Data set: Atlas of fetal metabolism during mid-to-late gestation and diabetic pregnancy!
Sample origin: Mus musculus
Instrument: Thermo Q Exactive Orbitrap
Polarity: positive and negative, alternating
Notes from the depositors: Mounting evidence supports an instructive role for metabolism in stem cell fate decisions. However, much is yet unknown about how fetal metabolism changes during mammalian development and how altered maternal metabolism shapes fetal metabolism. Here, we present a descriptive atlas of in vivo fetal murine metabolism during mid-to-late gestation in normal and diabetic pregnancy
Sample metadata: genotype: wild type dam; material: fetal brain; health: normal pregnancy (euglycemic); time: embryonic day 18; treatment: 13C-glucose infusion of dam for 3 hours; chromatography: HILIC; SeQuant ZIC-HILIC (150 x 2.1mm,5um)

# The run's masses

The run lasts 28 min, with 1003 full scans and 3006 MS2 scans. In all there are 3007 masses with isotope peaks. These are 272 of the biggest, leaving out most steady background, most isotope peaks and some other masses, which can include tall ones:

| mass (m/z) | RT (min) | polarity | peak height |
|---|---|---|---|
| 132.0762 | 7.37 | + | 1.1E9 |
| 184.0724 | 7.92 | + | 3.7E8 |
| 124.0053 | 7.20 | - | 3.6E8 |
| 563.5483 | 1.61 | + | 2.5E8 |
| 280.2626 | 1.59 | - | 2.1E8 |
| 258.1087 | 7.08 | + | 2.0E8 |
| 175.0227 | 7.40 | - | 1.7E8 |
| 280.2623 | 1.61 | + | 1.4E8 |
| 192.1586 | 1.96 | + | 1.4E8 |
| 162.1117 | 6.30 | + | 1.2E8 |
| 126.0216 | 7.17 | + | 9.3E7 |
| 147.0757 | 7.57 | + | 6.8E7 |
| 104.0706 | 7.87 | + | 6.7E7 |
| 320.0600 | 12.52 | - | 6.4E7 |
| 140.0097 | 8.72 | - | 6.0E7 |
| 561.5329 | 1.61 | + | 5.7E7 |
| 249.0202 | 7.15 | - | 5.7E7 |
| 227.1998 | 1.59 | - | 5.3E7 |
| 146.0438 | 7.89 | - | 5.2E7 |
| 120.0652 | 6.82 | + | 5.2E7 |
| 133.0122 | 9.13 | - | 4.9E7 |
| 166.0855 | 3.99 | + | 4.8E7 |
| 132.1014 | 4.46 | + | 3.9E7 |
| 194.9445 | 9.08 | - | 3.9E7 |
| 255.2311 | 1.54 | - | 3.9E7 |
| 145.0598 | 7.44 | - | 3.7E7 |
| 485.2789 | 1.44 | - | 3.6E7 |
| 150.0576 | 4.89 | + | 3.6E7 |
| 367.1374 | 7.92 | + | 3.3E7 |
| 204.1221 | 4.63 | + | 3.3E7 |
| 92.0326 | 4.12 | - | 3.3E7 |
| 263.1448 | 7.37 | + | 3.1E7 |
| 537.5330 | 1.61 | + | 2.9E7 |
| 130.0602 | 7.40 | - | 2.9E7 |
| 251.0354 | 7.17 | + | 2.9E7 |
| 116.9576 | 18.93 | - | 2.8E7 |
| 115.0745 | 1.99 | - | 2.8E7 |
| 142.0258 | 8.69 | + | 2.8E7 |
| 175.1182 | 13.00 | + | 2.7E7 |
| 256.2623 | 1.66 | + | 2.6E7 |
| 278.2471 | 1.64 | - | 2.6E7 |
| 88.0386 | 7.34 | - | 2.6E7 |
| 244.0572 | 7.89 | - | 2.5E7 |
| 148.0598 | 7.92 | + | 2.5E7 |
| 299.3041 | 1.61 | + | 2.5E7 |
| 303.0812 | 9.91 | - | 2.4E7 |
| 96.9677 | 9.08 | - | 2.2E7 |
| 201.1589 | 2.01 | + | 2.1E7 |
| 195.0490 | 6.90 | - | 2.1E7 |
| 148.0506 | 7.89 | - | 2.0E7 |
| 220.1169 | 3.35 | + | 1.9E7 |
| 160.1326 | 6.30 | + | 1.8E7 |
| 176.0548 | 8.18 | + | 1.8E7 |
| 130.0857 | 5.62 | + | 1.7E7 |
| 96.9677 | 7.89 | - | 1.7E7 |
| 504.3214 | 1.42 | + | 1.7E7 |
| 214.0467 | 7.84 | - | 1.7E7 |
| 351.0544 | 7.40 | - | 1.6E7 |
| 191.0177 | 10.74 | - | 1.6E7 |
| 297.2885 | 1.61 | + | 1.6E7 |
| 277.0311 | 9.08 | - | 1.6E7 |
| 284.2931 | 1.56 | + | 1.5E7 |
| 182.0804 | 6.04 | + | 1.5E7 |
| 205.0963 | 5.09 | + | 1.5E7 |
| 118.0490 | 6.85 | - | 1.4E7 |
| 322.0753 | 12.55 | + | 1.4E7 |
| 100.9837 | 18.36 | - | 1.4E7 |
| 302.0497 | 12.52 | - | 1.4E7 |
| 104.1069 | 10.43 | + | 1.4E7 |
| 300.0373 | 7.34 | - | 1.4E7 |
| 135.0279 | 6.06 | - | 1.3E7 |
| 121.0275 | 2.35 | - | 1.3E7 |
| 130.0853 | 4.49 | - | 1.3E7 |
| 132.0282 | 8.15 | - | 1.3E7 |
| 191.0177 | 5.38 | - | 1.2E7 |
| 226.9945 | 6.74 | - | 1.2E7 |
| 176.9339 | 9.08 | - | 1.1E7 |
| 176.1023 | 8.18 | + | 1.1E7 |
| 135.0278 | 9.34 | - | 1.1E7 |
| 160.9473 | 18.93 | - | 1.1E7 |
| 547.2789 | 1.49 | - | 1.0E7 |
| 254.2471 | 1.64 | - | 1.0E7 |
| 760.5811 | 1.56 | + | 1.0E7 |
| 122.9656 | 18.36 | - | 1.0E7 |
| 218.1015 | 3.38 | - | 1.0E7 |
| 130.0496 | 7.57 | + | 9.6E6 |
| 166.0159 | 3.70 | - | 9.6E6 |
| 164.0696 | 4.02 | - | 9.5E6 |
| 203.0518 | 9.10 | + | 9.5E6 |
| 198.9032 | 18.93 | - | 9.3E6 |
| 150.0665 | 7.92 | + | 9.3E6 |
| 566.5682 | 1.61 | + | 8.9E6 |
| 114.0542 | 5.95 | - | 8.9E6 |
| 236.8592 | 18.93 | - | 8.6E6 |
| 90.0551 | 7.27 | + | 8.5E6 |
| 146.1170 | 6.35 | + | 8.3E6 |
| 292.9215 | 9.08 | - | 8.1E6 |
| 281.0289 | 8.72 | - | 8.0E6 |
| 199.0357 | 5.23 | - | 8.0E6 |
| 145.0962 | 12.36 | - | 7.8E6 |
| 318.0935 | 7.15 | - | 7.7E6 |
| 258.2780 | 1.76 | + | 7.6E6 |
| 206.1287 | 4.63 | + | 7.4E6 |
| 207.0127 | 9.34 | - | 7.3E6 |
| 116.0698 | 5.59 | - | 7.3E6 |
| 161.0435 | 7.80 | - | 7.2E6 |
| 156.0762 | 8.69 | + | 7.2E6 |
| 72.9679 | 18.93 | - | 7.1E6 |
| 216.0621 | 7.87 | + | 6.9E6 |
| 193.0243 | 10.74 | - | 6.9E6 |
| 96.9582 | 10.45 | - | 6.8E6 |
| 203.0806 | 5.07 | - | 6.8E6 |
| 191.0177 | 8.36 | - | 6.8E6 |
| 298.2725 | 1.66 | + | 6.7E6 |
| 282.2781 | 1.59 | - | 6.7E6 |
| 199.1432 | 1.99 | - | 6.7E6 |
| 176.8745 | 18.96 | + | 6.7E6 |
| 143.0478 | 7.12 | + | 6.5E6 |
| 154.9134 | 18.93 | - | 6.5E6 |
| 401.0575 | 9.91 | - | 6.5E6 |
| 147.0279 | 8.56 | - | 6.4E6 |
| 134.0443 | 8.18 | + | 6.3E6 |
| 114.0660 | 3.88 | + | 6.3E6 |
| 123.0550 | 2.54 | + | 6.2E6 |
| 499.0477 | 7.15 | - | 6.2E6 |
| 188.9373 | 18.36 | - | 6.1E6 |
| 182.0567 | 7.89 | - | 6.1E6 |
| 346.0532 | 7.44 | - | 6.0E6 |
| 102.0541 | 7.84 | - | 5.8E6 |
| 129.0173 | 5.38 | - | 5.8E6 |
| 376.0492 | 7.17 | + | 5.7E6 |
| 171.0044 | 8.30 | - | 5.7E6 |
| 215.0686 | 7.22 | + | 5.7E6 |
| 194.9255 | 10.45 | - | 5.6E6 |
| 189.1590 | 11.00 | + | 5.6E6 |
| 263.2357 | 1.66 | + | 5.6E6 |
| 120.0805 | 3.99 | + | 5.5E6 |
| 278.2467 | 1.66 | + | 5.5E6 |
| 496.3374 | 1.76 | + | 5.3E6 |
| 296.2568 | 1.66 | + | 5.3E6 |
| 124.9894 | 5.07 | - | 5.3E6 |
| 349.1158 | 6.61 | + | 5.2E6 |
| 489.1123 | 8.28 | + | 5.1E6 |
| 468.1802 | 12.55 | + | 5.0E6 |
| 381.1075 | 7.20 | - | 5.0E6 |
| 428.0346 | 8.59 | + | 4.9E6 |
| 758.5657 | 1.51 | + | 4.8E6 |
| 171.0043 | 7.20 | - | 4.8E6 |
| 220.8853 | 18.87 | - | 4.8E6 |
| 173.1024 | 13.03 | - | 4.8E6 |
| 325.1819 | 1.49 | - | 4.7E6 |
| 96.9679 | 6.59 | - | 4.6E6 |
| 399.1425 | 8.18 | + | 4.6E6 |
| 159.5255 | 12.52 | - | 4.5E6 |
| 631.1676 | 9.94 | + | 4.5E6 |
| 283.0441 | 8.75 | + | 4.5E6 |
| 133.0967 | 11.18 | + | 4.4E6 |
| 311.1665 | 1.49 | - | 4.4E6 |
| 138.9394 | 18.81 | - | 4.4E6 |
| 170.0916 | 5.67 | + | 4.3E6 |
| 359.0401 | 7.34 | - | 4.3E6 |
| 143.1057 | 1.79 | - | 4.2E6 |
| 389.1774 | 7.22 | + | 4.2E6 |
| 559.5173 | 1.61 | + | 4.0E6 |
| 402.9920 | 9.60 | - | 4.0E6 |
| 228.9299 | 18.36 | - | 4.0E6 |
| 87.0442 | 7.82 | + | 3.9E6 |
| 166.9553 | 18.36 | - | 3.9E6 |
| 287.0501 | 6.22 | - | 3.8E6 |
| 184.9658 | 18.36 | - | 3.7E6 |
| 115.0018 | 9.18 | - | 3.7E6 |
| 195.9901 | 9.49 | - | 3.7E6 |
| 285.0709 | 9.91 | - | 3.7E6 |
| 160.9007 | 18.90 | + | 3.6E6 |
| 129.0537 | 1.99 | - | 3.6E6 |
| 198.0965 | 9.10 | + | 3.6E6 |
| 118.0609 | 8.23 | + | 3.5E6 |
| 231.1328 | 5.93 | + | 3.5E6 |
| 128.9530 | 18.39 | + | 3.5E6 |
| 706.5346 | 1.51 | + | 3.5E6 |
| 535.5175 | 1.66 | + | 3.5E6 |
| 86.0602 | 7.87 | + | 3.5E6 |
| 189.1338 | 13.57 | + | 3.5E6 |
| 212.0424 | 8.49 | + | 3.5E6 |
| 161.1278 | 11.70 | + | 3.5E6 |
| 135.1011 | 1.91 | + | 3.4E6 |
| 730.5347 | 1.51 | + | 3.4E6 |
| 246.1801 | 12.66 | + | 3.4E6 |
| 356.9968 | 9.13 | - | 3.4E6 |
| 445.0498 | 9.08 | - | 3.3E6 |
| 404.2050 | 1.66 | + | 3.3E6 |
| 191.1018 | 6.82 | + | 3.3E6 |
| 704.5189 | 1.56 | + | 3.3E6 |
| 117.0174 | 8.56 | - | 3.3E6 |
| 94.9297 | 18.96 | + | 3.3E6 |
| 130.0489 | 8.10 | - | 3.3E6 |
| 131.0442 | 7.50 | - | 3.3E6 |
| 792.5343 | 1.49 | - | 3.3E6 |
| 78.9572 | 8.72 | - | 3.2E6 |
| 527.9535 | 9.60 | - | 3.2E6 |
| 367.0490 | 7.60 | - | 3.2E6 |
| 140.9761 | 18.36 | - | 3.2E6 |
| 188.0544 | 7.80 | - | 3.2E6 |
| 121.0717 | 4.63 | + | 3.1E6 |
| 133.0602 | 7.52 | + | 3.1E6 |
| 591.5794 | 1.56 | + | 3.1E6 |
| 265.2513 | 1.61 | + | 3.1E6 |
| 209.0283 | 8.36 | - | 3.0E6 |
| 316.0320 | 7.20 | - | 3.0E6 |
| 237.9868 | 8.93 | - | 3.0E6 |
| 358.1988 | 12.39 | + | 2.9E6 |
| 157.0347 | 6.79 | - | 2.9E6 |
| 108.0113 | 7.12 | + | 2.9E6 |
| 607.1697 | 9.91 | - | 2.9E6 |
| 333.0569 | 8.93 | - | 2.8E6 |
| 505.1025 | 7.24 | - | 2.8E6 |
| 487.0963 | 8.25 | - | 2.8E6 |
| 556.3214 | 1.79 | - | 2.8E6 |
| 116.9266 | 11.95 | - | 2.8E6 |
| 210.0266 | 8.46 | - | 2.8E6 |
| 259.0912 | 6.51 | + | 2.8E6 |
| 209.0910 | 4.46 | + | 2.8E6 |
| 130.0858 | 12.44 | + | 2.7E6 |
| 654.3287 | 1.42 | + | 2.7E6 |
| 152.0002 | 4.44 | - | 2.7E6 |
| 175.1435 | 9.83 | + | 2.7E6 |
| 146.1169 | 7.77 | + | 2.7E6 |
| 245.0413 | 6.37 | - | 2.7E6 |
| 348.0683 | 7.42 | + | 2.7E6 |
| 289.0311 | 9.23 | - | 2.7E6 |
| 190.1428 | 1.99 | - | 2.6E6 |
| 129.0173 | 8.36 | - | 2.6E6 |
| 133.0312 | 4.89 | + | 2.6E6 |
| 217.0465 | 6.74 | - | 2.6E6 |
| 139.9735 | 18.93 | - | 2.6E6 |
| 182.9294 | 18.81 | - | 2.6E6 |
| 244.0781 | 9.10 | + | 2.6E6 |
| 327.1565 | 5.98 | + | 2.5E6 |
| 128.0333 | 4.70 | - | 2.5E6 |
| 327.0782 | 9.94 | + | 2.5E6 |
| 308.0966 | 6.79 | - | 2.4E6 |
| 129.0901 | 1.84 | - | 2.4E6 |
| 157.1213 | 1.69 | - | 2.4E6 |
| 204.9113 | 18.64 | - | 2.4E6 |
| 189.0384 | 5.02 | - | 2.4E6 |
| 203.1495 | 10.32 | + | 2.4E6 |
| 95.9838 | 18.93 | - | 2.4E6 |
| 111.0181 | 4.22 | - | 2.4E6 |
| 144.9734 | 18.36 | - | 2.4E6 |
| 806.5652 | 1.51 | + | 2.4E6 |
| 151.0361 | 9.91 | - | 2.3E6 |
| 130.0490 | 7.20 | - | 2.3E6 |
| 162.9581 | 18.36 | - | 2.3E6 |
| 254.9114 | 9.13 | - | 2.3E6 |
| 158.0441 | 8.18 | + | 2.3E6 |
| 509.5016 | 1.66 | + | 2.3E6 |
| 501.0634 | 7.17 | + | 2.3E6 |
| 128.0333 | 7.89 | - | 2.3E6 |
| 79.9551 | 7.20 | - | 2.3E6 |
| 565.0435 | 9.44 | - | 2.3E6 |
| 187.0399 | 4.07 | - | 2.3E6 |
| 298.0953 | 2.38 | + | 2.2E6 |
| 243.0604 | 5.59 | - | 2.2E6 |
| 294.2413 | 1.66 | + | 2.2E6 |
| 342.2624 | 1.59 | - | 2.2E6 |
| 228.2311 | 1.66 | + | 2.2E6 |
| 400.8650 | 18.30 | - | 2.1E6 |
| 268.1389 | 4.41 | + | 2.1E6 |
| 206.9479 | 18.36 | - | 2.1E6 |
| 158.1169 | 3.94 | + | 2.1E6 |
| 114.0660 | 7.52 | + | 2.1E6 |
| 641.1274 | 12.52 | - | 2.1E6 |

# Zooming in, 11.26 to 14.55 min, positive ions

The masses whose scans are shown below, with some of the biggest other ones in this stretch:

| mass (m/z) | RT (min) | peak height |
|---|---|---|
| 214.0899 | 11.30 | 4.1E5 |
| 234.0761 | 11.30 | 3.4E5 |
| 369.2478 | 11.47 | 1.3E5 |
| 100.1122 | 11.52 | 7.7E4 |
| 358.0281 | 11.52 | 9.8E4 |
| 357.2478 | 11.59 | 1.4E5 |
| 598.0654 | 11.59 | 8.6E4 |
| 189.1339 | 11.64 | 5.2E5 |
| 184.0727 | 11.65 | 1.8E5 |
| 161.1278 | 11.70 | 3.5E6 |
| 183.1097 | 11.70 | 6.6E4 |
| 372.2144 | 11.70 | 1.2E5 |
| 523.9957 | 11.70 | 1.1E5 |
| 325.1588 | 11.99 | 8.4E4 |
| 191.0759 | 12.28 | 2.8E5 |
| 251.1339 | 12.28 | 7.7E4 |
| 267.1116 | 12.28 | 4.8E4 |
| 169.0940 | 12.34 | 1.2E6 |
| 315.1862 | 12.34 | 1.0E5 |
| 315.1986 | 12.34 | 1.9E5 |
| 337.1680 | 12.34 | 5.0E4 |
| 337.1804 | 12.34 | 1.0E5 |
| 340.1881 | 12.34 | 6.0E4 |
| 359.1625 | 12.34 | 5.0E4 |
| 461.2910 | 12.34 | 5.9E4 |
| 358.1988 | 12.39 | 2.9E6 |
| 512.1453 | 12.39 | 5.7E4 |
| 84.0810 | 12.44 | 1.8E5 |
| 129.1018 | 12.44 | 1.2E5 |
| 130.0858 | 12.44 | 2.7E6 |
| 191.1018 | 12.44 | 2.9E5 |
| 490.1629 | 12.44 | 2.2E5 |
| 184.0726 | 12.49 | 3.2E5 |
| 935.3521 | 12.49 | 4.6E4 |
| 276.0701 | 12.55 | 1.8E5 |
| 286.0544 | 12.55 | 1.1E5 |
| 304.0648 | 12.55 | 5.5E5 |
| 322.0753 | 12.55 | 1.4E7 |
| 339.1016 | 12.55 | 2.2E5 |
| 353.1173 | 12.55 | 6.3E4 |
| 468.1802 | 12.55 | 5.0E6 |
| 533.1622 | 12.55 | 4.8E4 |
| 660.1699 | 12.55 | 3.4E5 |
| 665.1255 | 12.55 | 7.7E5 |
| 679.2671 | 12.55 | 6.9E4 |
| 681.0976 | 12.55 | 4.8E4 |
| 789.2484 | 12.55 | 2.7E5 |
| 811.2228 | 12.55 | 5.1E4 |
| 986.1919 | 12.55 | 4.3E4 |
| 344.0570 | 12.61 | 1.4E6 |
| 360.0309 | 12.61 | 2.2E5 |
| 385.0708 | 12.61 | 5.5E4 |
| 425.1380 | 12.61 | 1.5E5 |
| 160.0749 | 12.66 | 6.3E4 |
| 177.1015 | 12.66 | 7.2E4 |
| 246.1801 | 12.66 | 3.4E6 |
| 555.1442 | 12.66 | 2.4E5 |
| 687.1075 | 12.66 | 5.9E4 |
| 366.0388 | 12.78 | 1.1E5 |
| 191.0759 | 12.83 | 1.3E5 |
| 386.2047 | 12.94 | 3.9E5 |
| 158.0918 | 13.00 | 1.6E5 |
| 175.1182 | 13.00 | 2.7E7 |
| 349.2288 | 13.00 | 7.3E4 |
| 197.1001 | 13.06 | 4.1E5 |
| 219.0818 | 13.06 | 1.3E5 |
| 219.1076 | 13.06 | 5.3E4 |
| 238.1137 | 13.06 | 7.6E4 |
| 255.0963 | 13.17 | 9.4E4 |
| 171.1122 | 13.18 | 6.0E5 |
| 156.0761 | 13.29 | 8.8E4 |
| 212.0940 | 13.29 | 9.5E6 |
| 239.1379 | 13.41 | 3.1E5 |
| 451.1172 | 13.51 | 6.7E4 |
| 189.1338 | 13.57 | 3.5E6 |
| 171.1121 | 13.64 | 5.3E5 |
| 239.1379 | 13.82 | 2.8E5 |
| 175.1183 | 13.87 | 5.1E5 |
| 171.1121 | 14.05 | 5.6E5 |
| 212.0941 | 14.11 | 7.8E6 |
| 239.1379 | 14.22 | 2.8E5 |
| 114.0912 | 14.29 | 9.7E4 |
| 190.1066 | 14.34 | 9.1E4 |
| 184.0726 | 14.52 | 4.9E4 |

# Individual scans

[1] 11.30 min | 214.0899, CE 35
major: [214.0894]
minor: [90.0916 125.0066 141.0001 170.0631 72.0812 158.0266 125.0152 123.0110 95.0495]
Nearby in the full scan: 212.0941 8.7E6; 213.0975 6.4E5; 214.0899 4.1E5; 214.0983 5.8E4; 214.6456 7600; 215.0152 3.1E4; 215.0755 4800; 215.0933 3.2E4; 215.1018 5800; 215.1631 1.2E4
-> Best ion formula, uncertain: C7H18NO4S+. What was isolated is the M+2 isotope of that ion.

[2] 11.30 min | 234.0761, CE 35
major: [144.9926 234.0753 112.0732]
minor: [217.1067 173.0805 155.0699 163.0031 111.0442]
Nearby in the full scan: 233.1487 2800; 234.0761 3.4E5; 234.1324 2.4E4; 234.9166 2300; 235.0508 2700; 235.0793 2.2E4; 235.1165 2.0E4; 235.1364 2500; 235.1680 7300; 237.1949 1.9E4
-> Tentatively C[N+](C)(CCO)CCCS(=O)(=O)[O-] (C7H17NO4S, [M+Na]+). Estimated probability 0.59. Likely class: Organic sulfonic acids and derivatives.
Candidates for C7H17NO4S [M+Na]+, with the chance of each:
59% C[N+](C)(CCO)CCCS(=O)(=O)[O-]
41% other
Peaks:
234.0753 C7H17NNaO4S+ precursor
163.0031 C3H8NaO4S+
144.9926 C3H6NaO3S+
112.0732 C4H11NNaO+

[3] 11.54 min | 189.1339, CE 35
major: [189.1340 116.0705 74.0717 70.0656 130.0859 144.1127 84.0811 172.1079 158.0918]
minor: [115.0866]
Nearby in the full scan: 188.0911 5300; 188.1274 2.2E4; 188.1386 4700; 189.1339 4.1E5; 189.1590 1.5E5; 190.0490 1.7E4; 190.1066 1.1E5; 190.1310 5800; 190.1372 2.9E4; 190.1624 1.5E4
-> Tentative: Targinine (C7H16N4O2, [M+H]+), CNC(=N)NCCCC(N)C(=O)O, or a close isomer.
Peaks:
189.1340 C7H17N4O2+ precursor
172.1079 C7H14N3O2+
158.0918 C6H12N3O2+
144.1127 C6H14N3O+
116.0705 C5H10NO2+
115.0866 C5H11N2O+
70.0656 C4H8N+

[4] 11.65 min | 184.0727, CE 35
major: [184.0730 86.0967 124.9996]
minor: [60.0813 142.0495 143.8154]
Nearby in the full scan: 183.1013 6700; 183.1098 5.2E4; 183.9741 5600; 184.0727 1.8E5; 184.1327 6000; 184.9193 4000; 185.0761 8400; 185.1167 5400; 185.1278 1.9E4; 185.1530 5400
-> C5H15NO4P, seen as [M]+; assigned to Phosphocholine, C[N+](C)(C)CCOP(=O)([O-])O. Estimated probability 0.96.
Candidates for C5H14NO4P [M]+, with the chance of each:
96% Phosphocholine, C[N+](C)(C)CCOP(=O)([O-])O
4% other
Peaks:
184.0730 C5H15NO4P+ precursor
124.9996 C2H6O4P+
86.0967 C5H12N+
60.0813 C3H10N+ protonated trimethylamine

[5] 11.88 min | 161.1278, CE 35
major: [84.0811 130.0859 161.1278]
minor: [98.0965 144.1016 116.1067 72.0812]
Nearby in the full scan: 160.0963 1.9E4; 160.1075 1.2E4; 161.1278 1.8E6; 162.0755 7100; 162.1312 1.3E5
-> Level 2: N-Methyllysine | C7H16N2O2 | [M+H]+ | CNCCCCC(N)C(=O)O.
Peaks:
161.1278 C7H17N2O2+ precursor
144.1016 C7H14NO2+
130.0859 C6H12NO2+
116.1067 C6H14NO+
98.0965 C6H12N+
84.0811 C5H10N+

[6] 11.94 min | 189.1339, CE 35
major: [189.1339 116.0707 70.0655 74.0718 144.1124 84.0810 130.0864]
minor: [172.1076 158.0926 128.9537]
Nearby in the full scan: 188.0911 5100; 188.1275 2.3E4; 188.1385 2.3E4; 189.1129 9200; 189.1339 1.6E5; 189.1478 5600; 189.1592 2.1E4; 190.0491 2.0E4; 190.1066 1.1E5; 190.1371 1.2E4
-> Level 3: C7H16N4O2 | [M+H]+ | Targinine or isomer | CNC(=N)NCCCC(N)C(=O)O.
Peaks:
189.1339 C7H17N4O2+ precursor
172.1076 C7H14N3O2+
158.0926 C6H12N3O2+
144.1124 C6H14N3O+
116.0707 C5H10NO2+
70.0655 C4H8N+

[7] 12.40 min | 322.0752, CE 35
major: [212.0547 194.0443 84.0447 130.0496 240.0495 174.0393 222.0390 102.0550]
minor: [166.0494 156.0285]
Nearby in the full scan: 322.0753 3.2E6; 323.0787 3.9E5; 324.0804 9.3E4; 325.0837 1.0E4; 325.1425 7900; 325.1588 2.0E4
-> Ion C11H16NO10+, likely [M+H]+ of C11H15NO10; structure open. Estimated probability 1.00. Likely class: Carboxylic acids and derivatives.
Peaks:
240.0495 C10H10NO6+
222.0390 C10H8NO5+
212.0547 C9H10NO5+
194.0443 C9H8NO4+
174.0393 C6H8NO5+
166.0494 C8H8NO3+
156.0285 C6H6NO4+
130.0496 C5H8NO3+
102.0550 C4H8NO2+
84.0447 C4H6NO+

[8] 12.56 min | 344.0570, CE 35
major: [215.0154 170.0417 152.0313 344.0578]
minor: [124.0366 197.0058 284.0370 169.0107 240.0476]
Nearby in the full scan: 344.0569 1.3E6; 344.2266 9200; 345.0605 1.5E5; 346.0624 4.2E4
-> Appears at about the same time as scan 7, and the two masses fit one molecule, C11H15NO10, as [M+H]+ there and [M+Na]+ here. The ion is then C11H15NNaO10+.
Candidates for C11H15NO10 [M+Na]+, with the chance of each:
16% O=C(O)CCC(NC(=O)CC(O)(CC(=O)O)C(=O)O)C(=O)O
5% O=C(O)CCC(NC(=O)C(O)(CC(=O)O)CC(=O)O)C(=O)O
5% NC(CCC(=O)OC(CC(=O)O)(CC(=O)O)C(=O)O)C(=O)O
4% NC(CCC(=O)O)C(=O)OC(CC(=O)O)(CC(=O)O)C(=O)O
70% other
Peaks:
344.0578 C11H15NNaO10+ precursor
284.0370 C9H11NNaO8+
240.0476 C8H11NNaO6+
215.0154 C6H8NaO7+
197.0058 C6H6NaO6+
170.0417 C5H9NNaO4+
169.0107 C5H6NaO5+
152.0313 C5H7NNaO3+
124.0366 C4H7NNaO2+

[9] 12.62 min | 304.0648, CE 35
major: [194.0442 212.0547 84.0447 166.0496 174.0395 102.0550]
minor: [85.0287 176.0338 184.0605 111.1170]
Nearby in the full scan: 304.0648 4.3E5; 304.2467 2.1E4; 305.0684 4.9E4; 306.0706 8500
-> This mass peaks at the same time as that of scan 7, and the two masses fit one molecule, C11H15NO10, as [M+H]+ there and [M+H-H2O]+ here. So this ion is probably C11H14NO9+.
Candidates, with the chance of each:
18% O=C(O)CCC(C(=O)O)N1C(=O)CC(O)(CC(=O)O)C1=O as [M+H]+
7% O=C(O)CCC(NC(=O)CC(O)(CC(=O)O)C(=O)O)C(=O)O as [M+H-H2O]+
75% other
Peaks:
212.0547 C9H10NO5+
194.0442 C9H8NO4+
184.0605 C8H10NO4+
176.0338 C9H6NO3+
174.0395 C6H8NO5+
166.0496 C8H8NO3+
102.0550 C4H8NO2+
85.0287 C4H5O2+
84.0447 C4H6NO+

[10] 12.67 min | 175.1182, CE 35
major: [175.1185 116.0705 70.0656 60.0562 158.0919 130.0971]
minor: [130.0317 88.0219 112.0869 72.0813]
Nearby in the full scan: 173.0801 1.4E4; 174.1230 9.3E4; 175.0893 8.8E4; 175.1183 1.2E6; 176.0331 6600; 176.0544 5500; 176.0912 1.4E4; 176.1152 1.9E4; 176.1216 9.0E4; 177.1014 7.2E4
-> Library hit: Arginine; C6H14N4O2; [M+H]+; N=C(N)NCCCC(N)C(=O)O.
Peaks:
175.1185 C6H15N4O2+ precursor
158.0919 C6H12N3O2+
130.0971 C5H12N3O+
116.0705 C5H10NO2+ (*CCCC(N)C(=O)O)
112.0869 C5H10N3+
72.0813 C4H10N+
70.0656 C4H8N+

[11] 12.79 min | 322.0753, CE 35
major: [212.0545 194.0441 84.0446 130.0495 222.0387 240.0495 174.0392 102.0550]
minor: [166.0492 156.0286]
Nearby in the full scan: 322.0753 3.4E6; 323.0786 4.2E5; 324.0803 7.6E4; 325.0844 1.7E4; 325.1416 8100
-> Ion C11H16NO10+, likely [M+H]+ of C11H15NO10; structure open. Estimated probability 1.00.
Peaks:
240.0495 C10H10NO6+
222.0387 C10H8NO5+
212.0545 C9H10NO5+
194.0441 C9H8NO4+
174.0392 C6H8NO5+
166.0492 C8H8NO3+
156.0286 C6H6NO4+
130.0495 C5H8NO3+
102.0550 C4H8NO2+
84.0446 C4H6NO+

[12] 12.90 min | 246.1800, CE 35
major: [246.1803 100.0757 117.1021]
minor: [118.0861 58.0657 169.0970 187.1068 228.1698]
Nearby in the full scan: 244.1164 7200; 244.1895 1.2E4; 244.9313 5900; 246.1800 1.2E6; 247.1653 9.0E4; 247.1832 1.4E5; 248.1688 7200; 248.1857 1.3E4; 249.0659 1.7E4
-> Ion C11H24N3O3+, likely [M]+ of C11H24N3O3; structure open. Estimated probability 0.71. Likely class: Carboxylic acids and derivatives.
Candidates for C11H24N3O3 [M]+, with the chance of each:
22% C[N+](C)(C)CC(=O)NCCCCC(N)C(=O)O
12% C[N+](C)(C)CC(=O)NC(CCCCN)C(=O)O (in silico)
66% other
Peaks:
246.1803 C11H24N3O3+ precursor
118.0861 C5H12NO2+
117.1021 C5H13N2O+
100.0757 C5H10NO+
58.0657 C3H8N+

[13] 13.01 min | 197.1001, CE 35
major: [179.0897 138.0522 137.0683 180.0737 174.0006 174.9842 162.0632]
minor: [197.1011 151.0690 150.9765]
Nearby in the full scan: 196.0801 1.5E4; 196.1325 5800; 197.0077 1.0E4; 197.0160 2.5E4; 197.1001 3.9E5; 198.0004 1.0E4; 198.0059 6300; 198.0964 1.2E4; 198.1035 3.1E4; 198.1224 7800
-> This mass peaks at the same time as that of scan 10, and the two masses fit one molecule, C6H14N4O2, as [M+H]+ there and [M+Na]+ here. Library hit: Arginine; C6H14N4O2; [M+Na]+; N=C(N)NCCCC(N)C(=O)O.
Peaks:
197.1011 C6H14N4NaO2+ precursor
180.0737 C6H11N3NaO2+
179.0897 C6H12N4NaO+
138.0522 C5H9NNaO2+
137.0683 C5H10N2NaO+

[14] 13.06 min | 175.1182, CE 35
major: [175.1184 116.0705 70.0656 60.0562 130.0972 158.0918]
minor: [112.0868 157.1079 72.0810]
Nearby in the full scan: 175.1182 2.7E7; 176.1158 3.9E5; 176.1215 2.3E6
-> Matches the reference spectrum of Arginine. Formula C6H14N4O2, ion [M+H]+, structure N=C(N)NCCCC(N)C(=O)O.
Peaks:
175.1184 C6H15N4O2+ precursor
158.0918 C6H12N3O2+
157.1079 C6H13N4O+
130.0972 C5H12N3O+
116.0705 C5H10NO2+ (*CCCC(N)C(=O)O)
112.0868 C5H10N3+
72.0810 C4H10N+
70.0656 C4H8N+

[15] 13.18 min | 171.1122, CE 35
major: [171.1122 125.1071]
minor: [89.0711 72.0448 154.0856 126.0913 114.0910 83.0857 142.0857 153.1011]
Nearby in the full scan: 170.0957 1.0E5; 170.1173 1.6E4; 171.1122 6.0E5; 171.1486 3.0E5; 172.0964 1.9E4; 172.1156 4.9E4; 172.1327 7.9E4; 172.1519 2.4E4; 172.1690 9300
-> Composition C8H15N2O2+; not identified further. Estimated probability 0.99.
Candidates for C8H14N2O2 [M+H]+, with the chance of each:
10% 1,5-diazecane-2,6-dione, O=C1CCCCNC(=O)CCN1
90% other
Peaks:
171.1122 C8H15N2O2+ precursor
154.0856 C8H12NO2+
153.1011 C8H13N2O+
142.0857 C7H12NO2+
126.0913 C7H12NO+
125.1071 C7H13N2+
114.0910 C6H12NO+
89.0711 C3H9N2O+
83.0857 C6H11+
72.0448 C3H6NO+

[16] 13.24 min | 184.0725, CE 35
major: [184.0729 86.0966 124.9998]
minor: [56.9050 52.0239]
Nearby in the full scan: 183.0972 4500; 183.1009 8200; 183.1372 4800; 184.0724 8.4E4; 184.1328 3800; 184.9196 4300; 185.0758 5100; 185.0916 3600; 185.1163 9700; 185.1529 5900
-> Composition C5H15NO4P+; not identified further. Estimated probability 0.93.
Peaks:
184.0729 C5H15NO4P+ precursor
124.9998 C2H6O4P+
86.0966 C5H12N+

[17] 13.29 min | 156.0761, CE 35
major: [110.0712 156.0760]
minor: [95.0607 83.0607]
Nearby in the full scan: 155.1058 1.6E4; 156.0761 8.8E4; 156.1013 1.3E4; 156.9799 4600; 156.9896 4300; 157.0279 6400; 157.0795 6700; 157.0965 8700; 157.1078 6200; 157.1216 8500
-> C6H9N3O2, seen as [M+H]+; assigned to histidine, NC(Cc1c[nH]cn1)C(=O)O. Estimated probability 0.90.
Candidates for C6H9N3O2 [M+H]+, with the chance of each:
90% histidine, NC(Cc1c[nH]cn1)C(=O)O
10% other
Peaks:
156.0760 C6H10N3O2+ precursor
110.0712 C5H8N3+ histidine immonium
95.0607 C5H7N2+
83.0607 C4H7N2+ (*Cc1c[nH]cn1)

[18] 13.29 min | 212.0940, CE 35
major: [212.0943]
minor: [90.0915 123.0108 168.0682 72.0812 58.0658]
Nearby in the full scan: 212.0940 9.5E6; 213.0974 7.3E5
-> Composition C7H18NO4S+; not identified further. Estimated probability 1.00.
Peaks:
212.0943 C7H18NO4S+ precursor
168.0682 C5H14NO3S+
123.0108 C3H7O3S+
90.0915 C4H12NO+
72.0812 C4H10N+
58.0658 C3H8N+

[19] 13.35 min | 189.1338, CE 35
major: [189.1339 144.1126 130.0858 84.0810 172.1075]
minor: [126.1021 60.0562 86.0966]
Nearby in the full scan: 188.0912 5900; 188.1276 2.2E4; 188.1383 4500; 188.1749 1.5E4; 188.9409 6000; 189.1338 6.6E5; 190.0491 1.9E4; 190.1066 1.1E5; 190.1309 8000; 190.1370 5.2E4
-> C7H16N4O2, seen as [M+H]+. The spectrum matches Homoarginine, C(CCCN=C(N)N)C(N)C(=O)O (MSI level 2).
Peaks:
189.1339 C7H17N4O2+ precursor
172.1075 C7H14N3O2+
144.1126 C6H14N3O+
130.0858 C6H12NO2+ (*CCCCC(N)C(=O)O)
126.1021 C6H12N3+
86.0966 C5H12N+
84.0810 C5H10N+

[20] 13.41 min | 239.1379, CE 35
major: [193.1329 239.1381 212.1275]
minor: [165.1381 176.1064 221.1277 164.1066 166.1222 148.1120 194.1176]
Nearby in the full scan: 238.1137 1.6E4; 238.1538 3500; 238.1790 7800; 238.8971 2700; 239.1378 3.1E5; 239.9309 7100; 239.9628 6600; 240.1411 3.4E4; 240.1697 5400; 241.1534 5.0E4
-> Composition C12H19N2O3+; not identified further. Estimated probability 0.98. Likely class: Carboxylic acids and derivatives.
Candidates for C12H18N2O3 [M+H]+, with the chance of each:
4% O=C(O)C1C2CNCC(C2)C2CCCC(=O)N21
4% 2-amino-6-(2-formyl-5-methylpyrrol-1-yl)hexanoic acid, Cc1ccc(C=O)n1CCCCC(N)C(=O)O (in silico)
3% O=C(O)C1CC2(CN1)CC1(CCCC1)NC2=O
89% other
Peaks:
239.1381 C12H19N2O3+ precursor
221.1277 C12H17N2O2+
212.1275 C11H18NO3+
194.1176 C11H16NO2+
193.1329 C11H17N2O+
176.1064 C11H14NO+
166.1222 C10H16NO+
165.1381 C10H17N2+
164.1066 C10H14NO+
148.1120 C10H14N+

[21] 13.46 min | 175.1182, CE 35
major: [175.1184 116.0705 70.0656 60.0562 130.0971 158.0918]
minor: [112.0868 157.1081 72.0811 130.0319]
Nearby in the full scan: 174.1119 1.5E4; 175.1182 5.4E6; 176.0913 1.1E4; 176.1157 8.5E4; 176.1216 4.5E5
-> Neutral formula C6H14N4O2 ([M+H]+); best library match Arginine, SMILES N=C(N)NCCCC(N)C(=O)O.
Peaks:
175.1184 C6H15N4O2+ precursor
158.0918 C6H12N3O2+
157.1081 C6H13N4O+
130.0971 C5H12N3O+
116.0705 C5H10NO2+ (*CCCC(N)C(=O)O)
112.0868 C5H10N3+
72.0811 C4H10N+
70.0656 C4H8N+

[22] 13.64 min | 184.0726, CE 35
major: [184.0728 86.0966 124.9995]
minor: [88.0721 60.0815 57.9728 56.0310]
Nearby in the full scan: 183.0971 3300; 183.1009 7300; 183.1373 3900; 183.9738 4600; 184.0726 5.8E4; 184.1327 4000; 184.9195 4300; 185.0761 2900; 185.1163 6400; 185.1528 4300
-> C5H15NO4P, seen as [M]+; assigned to Phosphocholine, C[N+](C)(C)CCOP(=O)([O-])O. Estimated probability 0.94.
Candidates for C5H14NO4P [M]+, with the chance of each:
94% Phosphocholine, C[N+](C)(C)CCOP(=O)([O-])O
6% other
Peaks:
184.0728 C5H15NO4P+ precursor
124.9995 C2H6O4P+
86.0966 C5H12N+
60.0815 C3H10N+ protonated trimethylamine

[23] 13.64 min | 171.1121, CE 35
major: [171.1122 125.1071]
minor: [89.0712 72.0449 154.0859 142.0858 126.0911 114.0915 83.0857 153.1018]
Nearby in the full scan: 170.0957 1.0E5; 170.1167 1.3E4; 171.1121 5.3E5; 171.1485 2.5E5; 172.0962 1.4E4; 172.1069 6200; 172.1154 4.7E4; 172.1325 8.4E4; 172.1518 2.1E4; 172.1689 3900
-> Composition C8H15N2O2+; not identified further. Estimated probability 0.99.
Candidates for C8H14N2O2 [M+H]+, with the chance of each:
10% 1,5-diazecane-2,6-dione, O=C1CCCCNC(=O)CCN1
90% other
Peaks:
171.1122 C8H15N2O2+ precursor
154.0859 C8H12NO2+
153.1018 C8H13N2O+
142.0858 C7H12NO2+
126.0911 C7H12NO+
125.1071 C7H13N2+
114.0915 C6H12NO+
89.0712 C3H9N2O+
83.0857 C6H11+
72.0449 C3H6NO+

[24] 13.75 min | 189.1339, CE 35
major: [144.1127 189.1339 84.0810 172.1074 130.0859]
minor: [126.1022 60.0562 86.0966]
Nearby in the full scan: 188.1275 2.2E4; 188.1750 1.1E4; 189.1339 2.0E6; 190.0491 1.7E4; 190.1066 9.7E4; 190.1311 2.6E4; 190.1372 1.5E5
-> C7H16N4O2, seen as [M+H]+. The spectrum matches Homoarginine, NC(N)=NCCCCC(N)C(=O)O (MSI level 2).
Peaks:
189.1339 C7H17N4O2+ precursor
172.1074 C7H14N3O2+
144.1127 C6H14N3O+
130.0859 C6H12NO2+ (*CCCCC(N)C(=O)O)
126.1022 C6H12N3+
86.0966 C5H12N+
84.0810 C5H10N+

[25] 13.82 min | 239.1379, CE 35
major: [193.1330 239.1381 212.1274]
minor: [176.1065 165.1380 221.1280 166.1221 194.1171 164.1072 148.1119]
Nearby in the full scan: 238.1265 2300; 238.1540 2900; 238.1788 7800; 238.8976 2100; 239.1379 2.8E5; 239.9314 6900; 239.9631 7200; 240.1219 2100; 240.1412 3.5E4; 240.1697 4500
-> Composition C12H19N2O3+; not identified further. Estimated probability 0.98.
Candidates for C12H18N2O3 [M+H]+, with the chance of each:
4% O=C(O)C1C2CNCC(C2)C2CCCC(=O)N21
4% 2-amino-6-(2-formyl-5-methylpyrrol-1-yl)hexanoic acid, Cc1ccc(C=O)n1CCCCC(N)C(=O)O (in silico)
3% O=C(O)C1CC2(CN1)CC1(CCCC1)NC2=O
89% other
Peaks:
239.1381 C12H19N2O3+ precursor
221.1280 C12H17N2O2+
212.1274 C11H18NO3+
194.1171 C11H16NO2+
193.1330 C11H17N2O+
176.1065 C11H14NO+
166.1221 C10H16NO+
165.1380 C10H17N2+
164.1072 C10H14NO+
148.1119 C10H14N+

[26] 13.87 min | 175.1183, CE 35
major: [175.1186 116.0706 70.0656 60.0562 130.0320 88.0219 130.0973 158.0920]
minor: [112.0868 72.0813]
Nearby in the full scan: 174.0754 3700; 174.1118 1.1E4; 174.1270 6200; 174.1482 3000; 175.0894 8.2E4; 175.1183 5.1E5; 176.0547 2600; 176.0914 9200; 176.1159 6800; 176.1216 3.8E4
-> C6H14N4O2, seen as [M+H]+. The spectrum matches Arginine, N(CCCC(N)C(=O)O)C(=N)N (MSI level 2).
Peaks:
175.1186 C6H15N4O2+ precursor
158.0920 C6H12N3O2+
130.0973 C5H12N3O+
116.0706 C5H10NO2+ (*CCCC(N)C(=O)O)
112.0868 C5H10N3+
72.0813 C4H10N+
70.0656 C4H8N+

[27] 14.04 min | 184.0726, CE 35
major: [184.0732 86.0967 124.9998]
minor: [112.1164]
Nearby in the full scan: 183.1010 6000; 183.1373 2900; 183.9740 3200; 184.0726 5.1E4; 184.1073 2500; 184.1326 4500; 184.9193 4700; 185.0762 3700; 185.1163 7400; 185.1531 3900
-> Composition C5H15NO4P+; not identified further. Estimated probability 0.92. Likely class: Organic phosphoric acids and derivatives.
Peaks:
184.0732 C5H15NO4P+ precursor
124.9998 C2H6O4P+
86.0967 C5H12N+

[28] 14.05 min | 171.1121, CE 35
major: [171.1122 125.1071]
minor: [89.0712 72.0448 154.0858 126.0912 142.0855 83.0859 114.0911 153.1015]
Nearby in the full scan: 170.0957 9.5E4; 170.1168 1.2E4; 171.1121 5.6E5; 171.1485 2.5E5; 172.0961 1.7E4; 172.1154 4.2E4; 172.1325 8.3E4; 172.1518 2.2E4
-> Composition C8H15N2O2+; not identified further. Estimated probability 0.99.
Candidates for C8H14N2O2 [M+H]+, with the chance of each:
10% 1,5-diazecane-2,6-dione, O=C1CCCCNC(=O)CCN1
90% other
Peaks:
171.1122 C8H15N2O2+ precursor
154.0858 C8H12NO2+
153.1015 C8H13N2O+
142.0855 C7H12NO2+
126.0912 C7H12NO+
125.1071 C7H13N2+
114.0911 C6H12NO+
89.0712 C3H9N2O+
83.0859 C6H11+
72.0448 C3H6NO+

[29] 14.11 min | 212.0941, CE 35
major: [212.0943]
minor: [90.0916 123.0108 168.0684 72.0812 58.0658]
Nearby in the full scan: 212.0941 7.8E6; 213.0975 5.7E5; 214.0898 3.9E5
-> Composition C7H18NO4S+; not identified further. Estimated probability 1.00.
Peaks:
212.0943 C7H18NO4S+ precursor
168.0684 C5H14NO3S+
123.0108 C3H7O3S+
90.0916 C4H12NO+
72.0812 C4H10N+
58.0658 C3H8N+

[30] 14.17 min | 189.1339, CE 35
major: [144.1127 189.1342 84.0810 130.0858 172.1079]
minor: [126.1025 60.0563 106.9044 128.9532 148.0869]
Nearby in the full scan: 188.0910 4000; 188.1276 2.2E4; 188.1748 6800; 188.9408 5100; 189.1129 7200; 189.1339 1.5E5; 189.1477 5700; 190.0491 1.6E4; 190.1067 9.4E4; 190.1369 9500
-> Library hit: Homoarginine; C7H16N4O2; [M+H]+; NC(N)=NCCCCC(N)C(=O)O.
Peaks:
189.1342 C7H17N4O2+ precursor
172.1079 C7H14N3O2+
144.1127 C6H14N3O+
130.0858 C6H12NO2+ (*CCCCC(N)C(=O)O)
126.1025 C6H12N3+
84.0810 C5H10N+

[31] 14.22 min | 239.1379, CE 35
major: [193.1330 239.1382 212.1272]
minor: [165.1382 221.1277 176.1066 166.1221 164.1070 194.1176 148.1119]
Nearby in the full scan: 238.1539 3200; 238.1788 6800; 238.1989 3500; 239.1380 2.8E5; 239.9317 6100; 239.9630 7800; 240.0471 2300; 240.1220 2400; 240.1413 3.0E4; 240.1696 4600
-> Composition C12H19N2O3+; not identified further. Estimated probability 0.98. Likely class: Carboxylic acids and derivatives.
Candidates for C12H18N2O3 [M+H]+, with the chance of each:
4% O=C(O)C1C2CNCC(C2)C2CCCC(=O)N21
4% 2-amino-6-(2-formyl-5-methylpyrrol-1-yl)hexanoic acid, Cc1ccc(C=O)n1CCCCC(N)C(=O)O (in silico)
3% O=C(O)C1CC2(CN1)CC1(CCCC1)NC2=O
89% other
Peaks:
239.1382 C12H19N2O3+ precursor
221.1277 C12H17N2O2+
212.1272 C11H18NO3+
193.1330 C11H17N2O+
176.1066 C11H14NO+
166.1221 C10H16NO+
165.1382 C10H17N2+
164.1070 C10H14NO+

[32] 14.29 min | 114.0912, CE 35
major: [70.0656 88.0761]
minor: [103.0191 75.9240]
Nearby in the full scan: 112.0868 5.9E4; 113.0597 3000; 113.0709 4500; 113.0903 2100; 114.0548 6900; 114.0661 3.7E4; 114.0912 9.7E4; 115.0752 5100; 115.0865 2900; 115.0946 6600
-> Composition C6H12NO+; not identified further. Estimated probability 0.92.
Candidates for C6H11NO [M+H]+, with the chance of each:
26% 2,4,5-trimethyl-2,5-dihydro-1,3-oxazole, CC1=NC(C)OC1C
74% other
Peaks:
88.0761 C4H10NO+
70.0656 C4H8N+

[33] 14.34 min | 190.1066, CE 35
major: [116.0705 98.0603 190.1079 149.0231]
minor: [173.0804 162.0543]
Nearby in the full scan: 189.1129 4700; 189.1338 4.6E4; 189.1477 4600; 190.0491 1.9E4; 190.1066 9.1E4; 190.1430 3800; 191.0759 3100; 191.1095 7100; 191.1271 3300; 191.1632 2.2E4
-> Composition C8H16NO4+; not identified further. Estimated probability 1.00.
Peaks:
190.1079 C8H16NO4+ precursor
173.0804 C8H13O4+
116.0705 C5H10NO2+
98.0603 C5H8NO+

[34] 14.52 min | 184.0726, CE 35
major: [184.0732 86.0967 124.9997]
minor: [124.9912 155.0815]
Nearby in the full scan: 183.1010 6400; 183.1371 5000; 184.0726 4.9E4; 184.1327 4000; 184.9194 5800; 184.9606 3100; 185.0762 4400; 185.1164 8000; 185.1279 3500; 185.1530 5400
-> Composition C5H15NO4P+; not identified further. Estimated probability 0.92.
Peaks:
184.0732 C5H15NO4P+ precursor
124.9997 C2H6O4P+
86.0967 C5H12N+

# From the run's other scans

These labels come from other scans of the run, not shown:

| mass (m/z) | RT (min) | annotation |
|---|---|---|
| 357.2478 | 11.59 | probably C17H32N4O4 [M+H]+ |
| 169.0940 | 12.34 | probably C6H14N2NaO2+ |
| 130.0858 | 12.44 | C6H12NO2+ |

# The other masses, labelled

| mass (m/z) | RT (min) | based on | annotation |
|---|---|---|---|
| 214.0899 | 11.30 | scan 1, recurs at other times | perhaps an isotope peak of C7H18NO4S+ (perhaps background, or a peak's tail) |
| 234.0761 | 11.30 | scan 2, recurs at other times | tentatively C[N+](C)(CCO)CCCS(=O)(=O)[O-], C7H17NO4S [M+Na]+, usually a lab contaminant (perhaps background, or a peak's tail) |
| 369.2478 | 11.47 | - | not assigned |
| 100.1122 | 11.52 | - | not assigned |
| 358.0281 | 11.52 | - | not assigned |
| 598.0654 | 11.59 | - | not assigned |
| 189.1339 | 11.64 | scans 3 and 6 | tentatively Targinine or an isomer, C7H16N4O2 [M+H]+ |
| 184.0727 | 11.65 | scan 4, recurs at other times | Phosphocholine, C5H15NO4P [M]+ (perhaps background, or a peak's tail) |
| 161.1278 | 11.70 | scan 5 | putatively N-Methyllysine, C7H16N2O2 [M+H]+ |
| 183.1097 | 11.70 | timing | probably [M+Na]+ of the molecule that gives 161.1278 (putatively N-Methyllysine) |
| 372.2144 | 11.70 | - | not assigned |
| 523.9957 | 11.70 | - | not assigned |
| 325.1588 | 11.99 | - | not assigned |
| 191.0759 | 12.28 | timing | probably [M+2Na-H]+ of the molecule that gives 169.0940 (C6H14N2O2) |
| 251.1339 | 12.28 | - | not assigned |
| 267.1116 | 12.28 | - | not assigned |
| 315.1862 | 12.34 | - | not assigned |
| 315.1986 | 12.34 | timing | probably [2M+Na]+ of the molecule that gives 169.0940 (C6H14N2O2) |
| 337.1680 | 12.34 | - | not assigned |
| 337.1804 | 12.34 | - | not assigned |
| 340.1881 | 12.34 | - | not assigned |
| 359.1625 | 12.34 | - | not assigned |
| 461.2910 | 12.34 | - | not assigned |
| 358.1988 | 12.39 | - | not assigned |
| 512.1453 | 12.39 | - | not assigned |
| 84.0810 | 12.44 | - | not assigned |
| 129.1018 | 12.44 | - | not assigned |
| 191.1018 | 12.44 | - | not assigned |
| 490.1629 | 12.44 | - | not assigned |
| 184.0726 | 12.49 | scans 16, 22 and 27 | Phosphocholine, C5H15NO4P [M]+ |
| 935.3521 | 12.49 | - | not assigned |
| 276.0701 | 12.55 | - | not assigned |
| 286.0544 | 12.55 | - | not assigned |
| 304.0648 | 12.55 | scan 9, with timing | probably [M+H-H2O]+ of the molecule that gives 322.0753 (C11H15NO10) |
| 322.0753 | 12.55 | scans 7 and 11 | probably C11H15NO10 [M+H]+ |
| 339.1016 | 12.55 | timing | probably [M+NH4]+ of the molecule that gives 322.0753 (C11H15NO10) |
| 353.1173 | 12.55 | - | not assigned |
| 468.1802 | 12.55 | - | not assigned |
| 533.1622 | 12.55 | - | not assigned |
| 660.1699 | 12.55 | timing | probably [2M+NH4]+ of the molecule that gives 322.0753 (C11H15NO10) |
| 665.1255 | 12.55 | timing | probably [2M+Na]+ of the molecule that gives 322.0753 (C11H15NO10) |
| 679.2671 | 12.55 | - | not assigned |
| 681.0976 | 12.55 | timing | probably [2M+K]+ of the molecule that gives 322.0753 (C11H15NO10) |
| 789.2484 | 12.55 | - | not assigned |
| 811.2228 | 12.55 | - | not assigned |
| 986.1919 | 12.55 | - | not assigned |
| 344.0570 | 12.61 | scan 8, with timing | probably [M+Na]+ of the molecule that gives 322.0753 (C11H15NO10) |
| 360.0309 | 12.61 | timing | probably [M+K]+ of the molecule that gives 322.0753 (C11H15NO10) |
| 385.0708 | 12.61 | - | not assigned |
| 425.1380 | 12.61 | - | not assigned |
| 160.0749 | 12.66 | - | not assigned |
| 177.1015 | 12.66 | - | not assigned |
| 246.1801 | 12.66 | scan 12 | probably C11H24N3O3 [M]+ |
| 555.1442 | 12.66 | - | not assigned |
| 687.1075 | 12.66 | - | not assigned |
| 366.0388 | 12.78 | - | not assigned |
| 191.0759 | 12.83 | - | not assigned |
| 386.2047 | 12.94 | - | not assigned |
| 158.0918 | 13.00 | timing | probably [M+H-NH3]+ of the molecule that gives 175.1182 (putatively Arginine) |
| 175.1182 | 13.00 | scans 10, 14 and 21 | putatively Arginine, C6H14N4O2 [M+H]+ |
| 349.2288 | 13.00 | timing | probably [2M+H]+ of the molecule that gives 175.1182 (putatively Arginine) |
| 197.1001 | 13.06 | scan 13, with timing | probably [M+Na]+ of the molecule that gives 175.1182 (putatively Arginine) |
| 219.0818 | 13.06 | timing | probably [M+2Na-H]+ of the molecule that gives 175.1182 (putatively Arginine) |
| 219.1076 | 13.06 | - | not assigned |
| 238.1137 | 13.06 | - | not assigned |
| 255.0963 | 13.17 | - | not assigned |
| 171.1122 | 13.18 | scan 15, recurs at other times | C8H15N2O2+ (perhaps background, or a peak's tail) |
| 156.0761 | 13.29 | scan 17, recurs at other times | histidine, C6H9N3O2 [M+H]+ (perhaps background, or a peak's tail) |
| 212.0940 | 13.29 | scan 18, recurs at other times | C7H18NO4S+ (perhaps background, or a peak's tail) |
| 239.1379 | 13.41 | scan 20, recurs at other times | C12H19N2O3+ (perhaps background, or a peak's tail) |
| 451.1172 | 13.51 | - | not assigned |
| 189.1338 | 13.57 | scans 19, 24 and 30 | putatively Homoarginine, C7H16N4O2 [M+H]+ |
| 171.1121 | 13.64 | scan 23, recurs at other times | C8H15N2O2+ (perhaps background, or a peak's tail) |
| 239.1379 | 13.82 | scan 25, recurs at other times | C12H19N2O3+ (perhaps background, or a peak's tail) |
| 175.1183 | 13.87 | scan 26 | putatively Arginine, C6H14N4O2 [M+H]+ |
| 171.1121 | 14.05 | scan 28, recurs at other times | C8H15N2O2+ (perhaps background, or a peak's tail) |
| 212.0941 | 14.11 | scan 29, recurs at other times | C7H18NO4S+ (perhaps background, or a peak's tail) |
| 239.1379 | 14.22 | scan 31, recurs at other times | C12H19N2O3+ (perhaps background, or a peak's tail) |
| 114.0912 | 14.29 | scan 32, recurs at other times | C6H12NO+ (perhaps background, or a peak's tail) |
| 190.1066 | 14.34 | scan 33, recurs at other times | C8H16NO4+ (perhaps background, or a peak's tail) |
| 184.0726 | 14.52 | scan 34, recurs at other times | C5H15NO4P+ (perhaps background, or a peak's tail) |

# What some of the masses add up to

- At 11.70 min, 2 masses probably come from one molecule, putatively N-Methyllysine (C7H16N2O2): 161.1278 [M+H]+ and 183.1097 [M+Na]+.
- At 12.34 min, 3 masses probably come from one molecule, C6H14N2O2: 169.0940 [M+Na]+, 191.0759 [M+2Na-H]+ and 315.1986 [2M+Na]+.
- At 12.55 min, 8 masses probably come from one molecule, C11H15NO10: 322.0753 [M+H]+, 344.0570 [M+Na]+, 339.1016 [M+NH4]+, 360.0309 [M+K]+, 304.0648 [M+H-H2O]+, 665.1255 [2M+Na]+, 660.1699 [2M+NH4]+ and 681.0976 [2M+K]+.
- At 13.00 min, 5 masses probably come from one molecule, putatively Arginine (C6H14N4O2): 175.1182 [M+H]+, 197.1001 [M+Na]+, 219.0818 [M+2Na-H]+, 349.2288 [2M+H]+ and 158.0918 [M+H-NH3]+.